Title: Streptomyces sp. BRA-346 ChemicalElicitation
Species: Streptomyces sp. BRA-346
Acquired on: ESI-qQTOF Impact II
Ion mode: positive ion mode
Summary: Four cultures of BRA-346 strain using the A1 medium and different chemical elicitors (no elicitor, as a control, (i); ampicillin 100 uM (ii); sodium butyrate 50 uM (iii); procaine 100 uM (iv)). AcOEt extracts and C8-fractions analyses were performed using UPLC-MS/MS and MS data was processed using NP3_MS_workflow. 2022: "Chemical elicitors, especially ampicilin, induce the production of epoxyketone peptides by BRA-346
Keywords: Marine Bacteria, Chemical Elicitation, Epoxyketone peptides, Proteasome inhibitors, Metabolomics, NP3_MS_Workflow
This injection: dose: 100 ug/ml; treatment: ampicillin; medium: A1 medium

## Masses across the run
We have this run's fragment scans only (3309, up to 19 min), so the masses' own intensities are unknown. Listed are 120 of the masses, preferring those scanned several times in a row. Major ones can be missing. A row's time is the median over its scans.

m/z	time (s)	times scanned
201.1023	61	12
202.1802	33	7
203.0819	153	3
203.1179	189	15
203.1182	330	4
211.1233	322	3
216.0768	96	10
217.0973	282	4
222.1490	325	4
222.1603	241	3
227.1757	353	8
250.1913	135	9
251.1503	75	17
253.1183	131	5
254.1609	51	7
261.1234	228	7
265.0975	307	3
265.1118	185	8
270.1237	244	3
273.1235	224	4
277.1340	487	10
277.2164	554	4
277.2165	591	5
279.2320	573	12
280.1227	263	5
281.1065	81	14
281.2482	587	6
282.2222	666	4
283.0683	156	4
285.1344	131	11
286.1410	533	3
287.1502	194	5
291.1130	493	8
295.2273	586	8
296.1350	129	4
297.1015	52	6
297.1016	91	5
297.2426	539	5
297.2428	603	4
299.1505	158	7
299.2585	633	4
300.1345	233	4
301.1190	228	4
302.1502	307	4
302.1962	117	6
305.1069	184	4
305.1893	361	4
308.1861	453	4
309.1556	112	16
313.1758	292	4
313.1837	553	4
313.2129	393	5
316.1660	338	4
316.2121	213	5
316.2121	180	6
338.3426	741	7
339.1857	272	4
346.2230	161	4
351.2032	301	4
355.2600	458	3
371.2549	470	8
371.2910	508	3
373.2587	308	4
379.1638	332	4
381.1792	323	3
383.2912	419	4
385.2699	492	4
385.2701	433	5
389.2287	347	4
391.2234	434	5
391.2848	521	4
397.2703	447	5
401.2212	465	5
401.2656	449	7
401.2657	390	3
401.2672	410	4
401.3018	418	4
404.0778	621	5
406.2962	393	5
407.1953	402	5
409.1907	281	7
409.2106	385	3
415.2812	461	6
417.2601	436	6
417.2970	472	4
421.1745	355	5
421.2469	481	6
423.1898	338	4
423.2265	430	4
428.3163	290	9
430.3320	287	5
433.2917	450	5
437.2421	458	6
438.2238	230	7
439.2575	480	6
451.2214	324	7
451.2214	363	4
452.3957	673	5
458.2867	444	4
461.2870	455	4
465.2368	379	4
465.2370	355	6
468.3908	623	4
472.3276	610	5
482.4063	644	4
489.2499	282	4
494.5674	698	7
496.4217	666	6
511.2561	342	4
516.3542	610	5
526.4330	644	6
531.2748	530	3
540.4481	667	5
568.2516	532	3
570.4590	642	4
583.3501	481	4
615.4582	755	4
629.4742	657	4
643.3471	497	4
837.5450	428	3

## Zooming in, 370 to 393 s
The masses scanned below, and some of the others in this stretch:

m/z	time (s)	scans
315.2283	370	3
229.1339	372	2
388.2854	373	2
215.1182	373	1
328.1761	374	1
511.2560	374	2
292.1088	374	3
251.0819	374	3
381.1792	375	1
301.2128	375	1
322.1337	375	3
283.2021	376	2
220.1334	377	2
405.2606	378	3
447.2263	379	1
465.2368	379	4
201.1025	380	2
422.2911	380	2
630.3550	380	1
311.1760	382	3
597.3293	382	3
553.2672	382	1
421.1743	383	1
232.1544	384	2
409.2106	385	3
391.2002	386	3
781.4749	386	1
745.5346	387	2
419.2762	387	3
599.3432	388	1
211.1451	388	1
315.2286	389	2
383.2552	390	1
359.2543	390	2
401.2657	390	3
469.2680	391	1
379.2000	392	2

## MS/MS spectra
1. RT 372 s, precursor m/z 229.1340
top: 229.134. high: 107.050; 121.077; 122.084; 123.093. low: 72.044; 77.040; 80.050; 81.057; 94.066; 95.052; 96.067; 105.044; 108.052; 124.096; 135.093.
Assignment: Ion C14H17N2O+, likely [M+H]+ of C14H16N2O; structure open. Estimated probability 0.99.
Assigned peaks:
  80.050 C5H6N+ (loss of C9H11NO)
  105.044 C6H5N2+ (loss of C8H12O)
  107.050 C7H7O+ (loss of C7H10N2)
  121.077 C7H9N2+ (loss of C7H8O)
  122.084 C7H10N2+•
  123.093 C7H11N2+ (loss of C7H6O)
  135.093 C8H11N2+ (loss of C6H6O)
  229.134 C14H17N2O+ precursor

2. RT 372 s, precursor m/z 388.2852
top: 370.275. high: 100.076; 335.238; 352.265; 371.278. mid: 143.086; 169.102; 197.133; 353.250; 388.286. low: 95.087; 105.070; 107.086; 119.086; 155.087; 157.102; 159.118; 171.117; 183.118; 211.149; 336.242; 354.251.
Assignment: Ion formula C24H38NO3+; adduct and structure open. Estimated probability 1.00.
Assigned peaks:
  100.076 C5H10NO+
  143.086 C11H11+
  169.102 C13H13+
  197.133 C15H17+ (loss of C9H21NO3)
  335.238 C24H31O+ (loss of 2 H2O + NH3)
  352.265 C24H34NO+ (loss of 2 H2O)
  353.250 C24H33O2+ (loss of H2O + NH3)
  370.275 C24H36NO2+ (loss of H2O)
  388.286 C24H38NO3+ precursor

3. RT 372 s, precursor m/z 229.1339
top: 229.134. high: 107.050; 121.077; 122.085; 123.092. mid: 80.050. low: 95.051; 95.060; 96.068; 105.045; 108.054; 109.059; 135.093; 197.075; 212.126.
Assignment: Ion C14H17N2O+, likely [M+H]+ of C14H16N2O; structure open. Estimated probability 0.99.
Assigned peaks:
  80.050 C5H6N+ (loss of C9H11NO)
  95.060 C5H7N2+ (loss of C9H10O)
  105.045 C6H5N2+ (loss of C8H12O)
  107.050 C7H7O+ (loss of C7H10N2)
  121.077 C7H9N2+ (loss of C7H8O)
  122.085 C7H10N2+•
  123.092 C7H11N2+ (loss of C7H6O)
  229.134 C14H17N2O+ precursor

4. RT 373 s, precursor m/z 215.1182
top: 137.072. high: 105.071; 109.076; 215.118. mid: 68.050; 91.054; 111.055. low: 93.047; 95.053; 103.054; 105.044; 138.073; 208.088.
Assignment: Ion C13H15N2O+, likely [M+H]+ of C13H14N2O; structure open. Estimated probability 0.92.
Assigned peaks:
  68.050 C4H6N+ (loss of C9H9NO)
  91.054 C7H7+ (loss of C6H8N2O)
  105.071 C8H9+ (loss of C5H6N2O)
  109.076 C6H9N2+ (loss of C7H6O)
  111.055 C5H7N2O+ (loss of C8H8)
  137.072 C7H9N2O+ (loss of C6H6)
  215.118 C13H15N2O+ precursor
Ranked candidates for C13H14N2O [M+H]+:
  Butrepyrazinone, Cc1nc(Cc2ccccc2)c(=O)[nH]c1C (0.36)
  6-benzyl-3,5-dimethyl-1H-pyrazin-2-one, Cc1nc(C)c(=O)[nH]c1Cc1ccccc1 (0.04)
  not listed (0.60)

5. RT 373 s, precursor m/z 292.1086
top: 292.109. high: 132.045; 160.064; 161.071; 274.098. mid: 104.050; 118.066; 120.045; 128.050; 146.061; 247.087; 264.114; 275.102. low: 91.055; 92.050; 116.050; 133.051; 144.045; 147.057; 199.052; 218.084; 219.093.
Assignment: Ion C17H14N3O2+, likely [M+H]+ of C17H13N3O2; structure open. Estimated probability 0.99.
Assigned peaks:
  91.055 C7H7+
  92.050 C6H6N+
  104.050 C7H6N+ (loss of C10H8N2O2)
  116.050 C8H6N+ (loss of C9H8N2O2)
  118.066 C8H8N+ (loss of C9H6N2O2)
  120.045 C7H6NO+ (loss of C10H8N2O)
  128.050 C9H6N+ (loss of C8H8N2O2)
  132.045 C8H6NO+ (loss of C9H8N2O)
  144.045 C9H6NO+ (loss of C8H8N2O)
  146.061 C9H8NO+ (loss of C8H6N2O)
  160.064 C9H8N2O+•
  161.071 C9H9N2O+ (loss of C8H5NO)
  199.052 C11H7N2O2+ (loss of C6H7N)
  219.093 C15H11N2+ (loss of C2H3NO2)
  247.087 C16H11N2O+ (loss of CH3NO)
  264.114 C16H14N3O+ (loss of CO)
  274.098 C17H12N3O+ (loss of H2O)
  292.109 C17H14N3O2+ precursor
Ranked candidates for C17H13N3O2 [M+H]+:
  O=C1Nc2ccccc2C1Cc1nc2ccccc2c(=O)[nH]1 (in silico) (0.13)
  O=c1c2ccccc2nc2n1C1Nc3ccccc3C1(O)C2 (0.08)
  not listed (0.79)

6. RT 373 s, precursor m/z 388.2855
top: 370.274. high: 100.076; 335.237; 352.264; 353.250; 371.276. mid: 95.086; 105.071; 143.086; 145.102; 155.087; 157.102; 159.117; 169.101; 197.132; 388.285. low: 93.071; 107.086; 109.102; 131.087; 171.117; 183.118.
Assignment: Ion formula C24H38NO3+; adduct and structure open. Estimated probability 1.00.
Assigned peaks:
  95.086 C7H11+
  100.076 C5H10NO+
  105.071 C8H9+
  143.086 C11H11+
  145.102 C11H13+
  155.087 C12H11+
  157.102 C12H13+
  159.117 C12H15+
  169.101 C13H13+
  335.237 C24H31O+ (loss of 2 H2O + NH3)
  352.264 C24H34NO+ (loss of 2 H2O)
  353.250 C24H33O2+ (loss of H2O + NH3)
  370.274 C24H36NO2+ (loss of H2O)
  388.285 C24H38NO3+ precursor

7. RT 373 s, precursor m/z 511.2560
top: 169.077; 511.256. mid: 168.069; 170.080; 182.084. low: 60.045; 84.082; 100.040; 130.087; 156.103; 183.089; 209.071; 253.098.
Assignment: Candidate ion formulas, none certain: C27H35N4O6+ 0.13. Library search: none.

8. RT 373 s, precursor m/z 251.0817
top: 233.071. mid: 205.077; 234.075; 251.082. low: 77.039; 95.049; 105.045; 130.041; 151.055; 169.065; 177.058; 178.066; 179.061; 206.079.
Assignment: Ion C15H11N2O2+, likely [M+H]+ of C15H10N2O2; structure open. Estimated probability 0.99.
Assigned peaks:
  205.077 C14H9N2+ (loss of CH2O2)
  233.071 C15H9N2O+ (loss of H2O)
  251.082 C15H11N2O2+ precursor
Ranked candidates for C15H10N2O2 [M+H]+:
  2-quinoxalin-2-ylbenzoic acid, O=C(O)c1ccccc1-c1cnc2ccccc2n1 (0.24)
  3-phenylquinoxaline-5-carboxylic acid, O=C(O)c1cccc2ncc(-c3ccccc3)nc12 (0.05)
  2-quinazolin-2-ylbenzoic acid, O=C(O)c1ccccc1-c1ncc2ccccc2n1 (0.03)
  not listed (0.68)

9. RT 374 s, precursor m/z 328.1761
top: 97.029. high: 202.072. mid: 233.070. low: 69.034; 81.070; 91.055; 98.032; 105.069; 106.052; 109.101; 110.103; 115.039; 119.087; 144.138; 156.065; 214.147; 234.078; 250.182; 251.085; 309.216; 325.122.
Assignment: Candidate ion formulas, none certain: C16H26NO6+ 0.51. If C16H26NO6+: peaks explained: 202.072 C8H12NO5+, 97.029 C5H5O2+. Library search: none.

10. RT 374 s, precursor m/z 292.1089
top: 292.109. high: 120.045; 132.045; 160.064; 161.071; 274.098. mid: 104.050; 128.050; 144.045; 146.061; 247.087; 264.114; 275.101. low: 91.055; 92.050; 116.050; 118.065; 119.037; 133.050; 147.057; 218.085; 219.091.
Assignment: Ion C17H14N3O2+, likely [M+H]+ of C17H13N3O2; structure open. Estimated probability 0.99. Class: Diazanaphthalenes.
Assigned peaks:
  91.055 C7H7+
  92.050 C6H6N+
  104.050 C7H6N+ (loss of C10H8N2O2)
  116.050 C8H6N+ (loss of C9H8N2O2)
  118.065 C8H8N+ (loss of C9H6N2O2)
  120.045 C7H6NO+ (loss of C10H8N2O)
  128.050 C9H6N+ (loss of C8H8N2O2)
  132.045 C8H6NO+ (loss of C9H8N2O)
  144.045 C9H6NO+ (loss of C8H8N2O)
  146.061 C9H8NO+ (loss of C8H6N2O)
  160.064 C9H8N2O+•
  161.071 C9H9N2O+ (loss of C8H5NO)
  247.087 C16H11N2O+ (loss of CH3NO)
  264.114 C16H14N3O+ (loss of CO)
  274.098 C17H12N3O+ (loss of H2O)
  292.109 C17H14N3O2+ precursor
Ranked candidates for C17H13N3O2 [M+H]+:
  O=C1Nc2ccccc2C1Cc1nc2ccccc2c(=O)[nH]1 (in silico) (0.13)
  O=c1c2ccccc2nc2n1C1Nc3ccccc3C1(O)C2 (0.08)
  not listed (0.79)

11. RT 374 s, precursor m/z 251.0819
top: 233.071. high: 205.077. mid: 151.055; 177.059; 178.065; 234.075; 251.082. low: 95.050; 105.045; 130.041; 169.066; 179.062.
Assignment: Ion C15H11N2O2+, likely [M+H]+ of C15H10N2O2; structure open. Estimated probability 0.99.
Assigned peaks:
  151.055 C12H7+ (loss of C3H4N2O2)
  205.077 C14H9N2+ (loss of CH2O2)
  233.071 C15H9N2O+ (loss of H2O)
  251.082 C15H11N2O2+ precursor
Ranked candidates for C15H10N2O2 [M+H]+:
  2-quinoxalin-2-ylbenzoic acid, O=C(O)c1ccccc1-c1cnc2ccccc2n1 (0.24)
  3-phenylquinoxaline-5-carboxylic acid, O=C(O)c1cccc2ncc(-c3ccccc3)nc12 (0.05)
  2-quinazolin-2-ylbenzoic acid, O=C(O)c1ccccc1-c1ncc2ccccc2n1 (0.03)
  not listed (0.68)

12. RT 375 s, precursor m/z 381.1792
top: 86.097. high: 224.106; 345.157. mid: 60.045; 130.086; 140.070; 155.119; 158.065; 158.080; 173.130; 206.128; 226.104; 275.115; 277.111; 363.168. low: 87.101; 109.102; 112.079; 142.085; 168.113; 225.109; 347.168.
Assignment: Low-mass fragments fit 155.119 C8H15N2O+, 86.097 C5H12N+, 60.045 C2H6NO+. Possible markers: 86.097 (leucine or isoleucine immonium). No formula scored well. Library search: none.

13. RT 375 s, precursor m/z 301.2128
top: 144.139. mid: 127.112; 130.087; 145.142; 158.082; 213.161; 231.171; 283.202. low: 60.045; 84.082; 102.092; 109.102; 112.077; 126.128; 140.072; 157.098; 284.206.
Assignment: Ion C15H29N2O4+, likely [M+H]+ of C15H28N2O4; structure open. Estimated probability 0.99. Class: Carboxylic acids and derivatives.
Assigned peaks:
  127.112 C8H15O+ (loss of C7H14N2O3)
  130.087 C6H12NO2+ (loss of C9H17NO2)
  144.139 C8H18NO+ (loss of C7H11NO3)
  158.082 C7H12NO3+ (loss of C8H17NO)
  213.161 C11H21N2O2+ (loss of C4H8O2)
  231.171 C11H23N2O3+ (loss of C4H6O)
  283.202 C15H27N2O3+ (loss of H2O)

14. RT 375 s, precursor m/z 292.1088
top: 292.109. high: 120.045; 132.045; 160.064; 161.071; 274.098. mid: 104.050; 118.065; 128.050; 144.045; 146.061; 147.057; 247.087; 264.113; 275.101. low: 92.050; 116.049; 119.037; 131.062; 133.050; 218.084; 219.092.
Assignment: Ion C17H14N3O2+, likely [M+H]+ of C17H13N3O2; structure open. Estimated probability 0.99. Class: Diazanaphthalenes.
Assigned peaks:
  92.050 C6H6N+
  104.050 C7H6N+ (loss of C10H8N2O2)
  116.049 C8H6N+ (loss of C9H8N2O2)
  118.065 C8H8N+ (loss of C9H6N2O2)
  120.045 C7H6NO+ (loss of C10H8N2O)
  128.050 C9H6N+ (loss of C8H8N2O2)
  131.062 C8H7N2+ (loss of C9H7NO2)
  132.045 C8H6NO+ (loss of C9H8N2O)
  144.045 C9H6NO+ (loss of C8H8N2O)
  146.061 C9H8NO+ (loss of C8H6N2O)
  147.057 C8H7N2O+ (loss of C9H7NO)
  160.064 C9H8N2O+•
  161.071 C9H9N2O+ (loss of C8H5NO)
  219.092 C15H11N2+ (loss of C2H3NO2)
  247.087 C16H11N2O+ (loss of CH3NO)
  264.113 C16H14N3O+ (loss of CO)
  274.098 C17H12N3O+ (loss of H2O)
  292.109 C17H14N3O2+ precursor
Ranked candidates for C17H13N3O2 [M+H]+:
  O=C1Nc2ccccc2C1Cc1nc2ccccc2c(=O)[nH]1 (in silico) (0.13)
  O=c1c2ccccc2nc2n1C1Nc3ccccc3C1(O)C2 (0.08)
  not listed (0.79)

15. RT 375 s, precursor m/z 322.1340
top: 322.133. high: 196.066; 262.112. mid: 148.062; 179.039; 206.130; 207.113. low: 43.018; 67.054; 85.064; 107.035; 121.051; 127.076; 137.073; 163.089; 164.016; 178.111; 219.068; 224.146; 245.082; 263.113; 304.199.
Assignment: Low-mass fragments fit 127.076 C7H11O2+. No formula scored well. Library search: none.

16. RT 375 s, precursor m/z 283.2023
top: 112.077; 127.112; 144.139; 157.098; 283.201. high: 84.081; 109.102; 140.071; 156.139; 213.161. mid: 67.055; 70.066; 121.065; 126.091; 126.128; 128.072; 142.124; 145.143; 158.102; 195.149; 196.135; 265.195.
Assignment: Elutes with scan 13, and together they fit one molecule, C15H28N2O4, as [M+H]+ there and [M+H-H2O]+ here. That would make the ion C15H27N2O3+.
Assigned peaks:
  67.055 C5H7+
  70.066 C4H8N+
  84.081 C5H10N+ (loss of C10H17NO3)
  109.102 C8H13+ (loss of C7H14N2O3)
  112.077 C6H10NO+ (loss of C9H17NO2)
  121.065 C8H9O+ (loss of C7H18N2O2)
  126.128 C8H16N+ (loss of C7H11NO3)
  127.112 C8H15O+ (loss of C7H12N2O2)
  140.071 C7H10NO2+ (loss of C8H17NO)
  142.124 C8H16NO+ (loss of C7H11NO2)
  144.139 C8H18NO+ (loss of C7H9NO2)
  156.139 C9H18NO+ (loss of C6H9NO2)
  157.098 C7H13N2O2+ (loss of C8H14O)
  196.135 C11H18NO2+ (loss of C4H9NO)
  213.161 C11H21N2O2+ (loss of C4H6O)
  283.201 C15H27N2O3+ precursor

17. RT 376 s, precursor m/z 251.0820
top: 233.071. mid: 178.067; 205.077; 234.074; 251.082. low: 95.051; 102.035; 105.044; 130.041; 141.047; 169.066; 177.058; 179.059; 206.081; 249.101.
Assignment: Ion C15H11N2O2+, likely [M+H]+ of C15H10N2O2; structure open. Estimated probability 0.99. Class: Diazanaphthalenes.
Assigned peaks:
  178.067 C13H8N+ (loss of C2H3NO2)
  205.077 C14H9N2+ (loss of CH2O2)
  233.071 C15H9N2O+ (loss of H2O)
  251.082 C15H11N2O2+ precursor
Ranked candidates for C15H10N2O2 [M+H]+:
  2-quinoxalin-2-ylbenzoic acid, O=C(O)c1ccccc1-c1cnc2ccccc2n1 (0.24)
  3-phenylquinoxaline-5-carboxylic acid, O=C(O)c1cccc2ncc(-c3ccccc3)nc12 (0.05)
  2-quinazolin-2-ylbenzoic acid, O=C(O)c1ccccc1-c1ncc2ccccc2n1 (0.03)
  not listed (0.68)

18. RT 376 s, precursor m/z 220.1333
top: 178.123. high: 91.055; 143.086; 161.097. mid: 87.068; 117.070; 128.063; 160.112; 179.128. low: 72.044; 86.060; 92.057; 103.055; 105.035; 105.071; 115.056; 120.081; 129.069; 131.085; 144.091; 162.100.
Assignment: Ion C13H18NO2+, likely [M+H]+ of C13H17NO2; structure open. Estimated probability 0.99.
Assigned peaks:
  91.055 C7H7+ (loss of C6H11NO2)
  117.070 C9H9+ (loss of C4H9NO2)
  143.086 C11H11+ (loss of C2H7NO2)
  160.112 C11H14N+ (loss of C2H4O2)
  161.097 C11H13O+ (loss of C2H5NO)
  178.123 C11H16NO+ (loss of C2H2O)
Ranked candidates for C13H17NO2 [M+H]+:
  N-(3-oxo-1-phenylpentan-2-yl)acetamide, CCC(=O)C(Cc1ccccc1)NC(C)=O (0.45)
  N-(3-oxo-5-phenylpentan-2-yl)acetamide, CC(=O)NC(C)C(=O)CCc1ccccc1 (0.04)
  not listed (0.51)

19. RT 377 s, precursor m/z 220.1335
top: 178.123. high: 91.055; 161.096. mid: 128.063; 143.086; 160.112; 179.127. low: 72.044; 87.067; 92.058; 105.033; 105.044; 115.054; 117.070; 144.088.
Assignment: Ion C13H18NO2+, likely [M+H]+ of C13H17NO2; structure open. Estimated probability 0.99. Class: Benzene and substituted derivatives.
Assigned peaks:
  91.055 C7H7+ (loss of C6H11NO2)
  128.063 C10H8+•
  143.086 C11H11+ (loss of C2H7NO2)
  160.112 C11H14N+ (loss of C2H4O2)
  161.096 C11H13O+ (loss of C2H5NO)
  178.123 C11H16NO+ (loss of C2H2O)
Ranked candidates for C13H17NO2 [M+H]+:
  N-(3-oxo-1-phenylpentan-2-yl)acetamide, CCC(=O)C(Cc1ccccc1)NC(C)=O (0.45)
  N-(3-oxo-5-phenylpentan-2-yl)acetamide, CC(=O)NC(C)C(=O)CCc1ccccc1 (0.04)
  not listed (0.51)

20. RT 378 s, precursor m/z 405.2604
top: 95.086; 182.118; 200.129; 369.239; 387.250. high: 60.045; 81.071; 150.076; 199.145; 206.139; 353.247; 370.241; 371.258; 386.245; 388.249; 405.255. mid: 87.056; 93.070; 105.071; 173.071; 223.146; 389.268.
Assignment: Ion formula probably C19H37N2O7+. Estimated probability 0.70.
Assigned peaks:
  60.045 C2H6NO+
  87.056 C3H7N2O+
  93.070 C7H9+
  95.086 C7H11+
  105.071 C8H9+
  150.076 C5H12NO4+
  182.118 C10H16NO2+
  199.145 C10H19N2O2+
  200.129 C10H18NO3+
  206.139 C9H20NO4+ (loss of C10H17NO3)
  369.239 C19H33N2O5+ (loss of 2 H2O)
  386.245 C19H34N2O6+•
  387.250 C19H35N2O6+ (loss of H2O)

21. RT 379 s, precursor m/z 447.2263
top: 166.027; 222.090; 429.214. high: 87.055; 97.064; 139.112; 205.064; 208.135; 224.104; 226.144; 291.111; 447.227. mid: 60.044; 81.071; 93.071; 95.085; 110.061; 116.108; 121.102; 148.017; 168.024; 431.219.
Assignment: Low-mass fragments fit 121.102 C9H13+, 116.108 C6H14NO+, 110.061 C6H8NO+, 95.085 C7H11+, 87.055 C3H7N2O+, 60.044 C2H6NO+. Candidate ion formulas, none certain: C22H31N4O6+ 0.08. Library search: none.

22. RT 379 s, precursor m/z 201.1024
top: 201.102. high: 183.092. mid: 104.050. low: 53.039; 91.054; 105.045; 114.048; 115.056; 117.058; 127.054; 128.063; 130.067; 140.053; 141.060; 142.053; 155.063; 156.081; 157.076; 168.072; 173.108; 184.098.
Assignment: Ion C12H13N2O+, likely [M+H]+ of C12H12N2O; structure open. Estimated probability 0.90.
Assigned peaks:
  53.039 C4H5+ (loss of C8H8N2O)
  104.050 C7H6N+ (loss of C5H7NO)
  105.045 C6H5N2+ (loss of C6H8O)
  115.056 C9H7+ (loss of C3H6N2O)
  156.081 C11H10N+ (loss of CH3NO)
  157.076 C10H9N2+ (loss of C2H4O)
  173.108 C11H13N2+ (loss of CO)
  183.092 C12H11N2+ (loss of H2O)
  201.102 C12H13N2O+ precursor

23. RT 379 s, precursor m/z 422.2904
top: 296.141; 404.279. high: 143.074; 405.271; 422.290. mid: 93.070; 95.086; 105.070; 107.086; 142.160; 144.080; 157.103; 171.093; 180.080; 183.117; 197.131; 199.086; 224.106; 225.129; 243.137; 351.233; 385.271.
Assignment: Candidate ion formulas, none certain: C24H40NO5+ 0.93. Top candidate: [M+H]+ of C24H39NO5. If C24H40NO5+: assigned ions: 404.279 C24H38NO4+, 351.233 C24H31O2+, 225.129 C16H17O+, 183.117 C14H15+, 157.103 C12H13+, 142.160 C9H20N+, 107.086 C8H11+, 105.070 C8H9+, 95.086 C7H11+, 93.070 C7H9+. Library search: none.

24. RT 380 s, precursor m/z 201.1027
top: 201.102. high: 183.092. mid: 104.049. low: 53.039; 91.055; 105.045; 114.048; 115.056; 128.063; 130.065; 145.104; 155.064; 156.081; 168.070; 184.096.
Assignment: Ion C12H13N2O+, likely [M+H]+ of C12H12N2O; structure open. Estimated probability 0.92.
Assigned peaks:
  53.039 C4H5+ (loss of C8H8N2O)
  91.055 C7H7+ (loss of C5H6N2O)
  105.045 C6H5N2+ (loss of C6H8O)
  130.065 C9H8N+ (loss of C3H5NO)
  156.081 C11H10N+ (loss of CH3NO)
  183.092 C12H11N2+ (loss of H2O)
  201.102 C12H13N2O+ precursor

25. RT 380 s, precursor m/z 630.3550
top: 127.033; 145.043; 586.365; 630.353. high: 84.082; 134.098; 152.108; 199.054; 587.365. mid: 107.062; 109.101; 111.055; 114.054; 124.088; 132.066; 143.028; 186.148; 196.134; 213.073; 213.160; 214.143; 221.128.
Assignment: Mass differences fit CO2 to 586.365. Low-mass fragments fit 134.098 C9H12N+, 132.066 C5H10NO3+, 109.101 C8H13+, 84.082 C5H10N+. Possible markers: 84.082 (lysine or pipecolate immonium). No formula scored well. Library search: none.

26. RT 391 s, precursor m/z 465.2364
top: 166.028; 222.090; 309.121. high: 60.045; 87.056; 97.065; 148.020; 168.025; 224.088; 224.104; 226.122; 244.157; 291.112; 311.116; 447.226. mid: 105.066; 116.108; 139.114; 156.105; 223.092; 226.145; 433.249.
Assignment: Mass differences fit H2O to 447.226. Low-mass fragments fit 116.108 C6H14NO+, 105.066 C3H9N2O2+, 87.056 C3H7N2O+, 60.045 C2H6NO+. No formula scored well. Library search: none.

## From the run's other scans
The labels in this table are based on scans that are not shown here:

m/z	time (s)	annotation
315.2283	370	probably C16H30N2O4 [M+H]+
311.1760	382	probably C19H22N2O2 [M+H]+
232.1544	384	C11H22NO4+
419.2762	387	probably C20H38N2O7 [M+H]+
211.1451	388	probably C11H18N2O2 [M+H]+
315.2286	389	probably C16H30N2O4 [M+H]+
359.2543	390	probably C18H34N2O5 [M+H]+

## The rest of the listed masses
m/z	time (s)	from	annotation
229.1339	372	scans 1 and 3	probably C14H16N2O [M+H]+
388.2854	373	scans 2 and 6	C24H38NO3+
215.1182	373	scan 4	probably C13H14N2O [M+H]+
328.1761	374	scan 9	unassigned
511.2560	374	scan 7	unassigned
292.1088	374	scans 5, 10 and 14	probably C17H13N3O2 [M+H]+
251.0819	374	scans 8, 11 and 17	probably C15H10N2O2 [M+H]+
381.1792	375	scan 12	unassigned
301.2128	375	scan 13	probably C15H28N2O4 [M+H]+
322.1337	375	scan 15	unassigned
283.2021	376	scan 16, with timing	probably [M+H-H2O]+ of the molecule that gives 301.2128 (C15H28N2O4)
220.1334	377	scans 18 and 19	probably C13H17NO2 [M+H]+
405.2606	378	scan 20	tentatively C19H37N2O7+
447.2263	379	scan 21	unassigned
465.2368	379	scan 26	unassigned
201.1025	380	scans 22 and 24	probably C12H12N2O [M+H]+
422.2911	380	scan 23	unassigned
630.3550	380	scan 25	unassigned
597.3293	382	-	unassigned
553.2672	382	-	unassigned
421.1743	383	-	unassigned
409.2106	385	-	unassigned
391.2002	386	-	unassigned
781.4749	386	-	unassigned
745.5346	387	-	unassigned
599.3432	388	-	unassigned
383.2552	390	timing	probably [M+H-2H2O]+ of the molecule that gives 419.2762 (C20H38N2O7)
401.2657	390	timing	probably [M+H-H2O]+ of the molecule that gives 419.2762 (C20H38N2O7)
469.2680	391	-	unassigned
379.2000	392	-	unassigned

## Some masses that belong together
- At 375 s, 2 masses probably come from one molecule, C15H28N2O4: 301.2128 [M+H]+ and 283.2021 [M+H-H2O]+.
- At 387 s, 3 masses probably come from one molecule, C20H38N2O7: 419.2762 [M+H]+, 401.2657 [M+H-H2O]+ and 383.2552 [M+H-2H2O]+.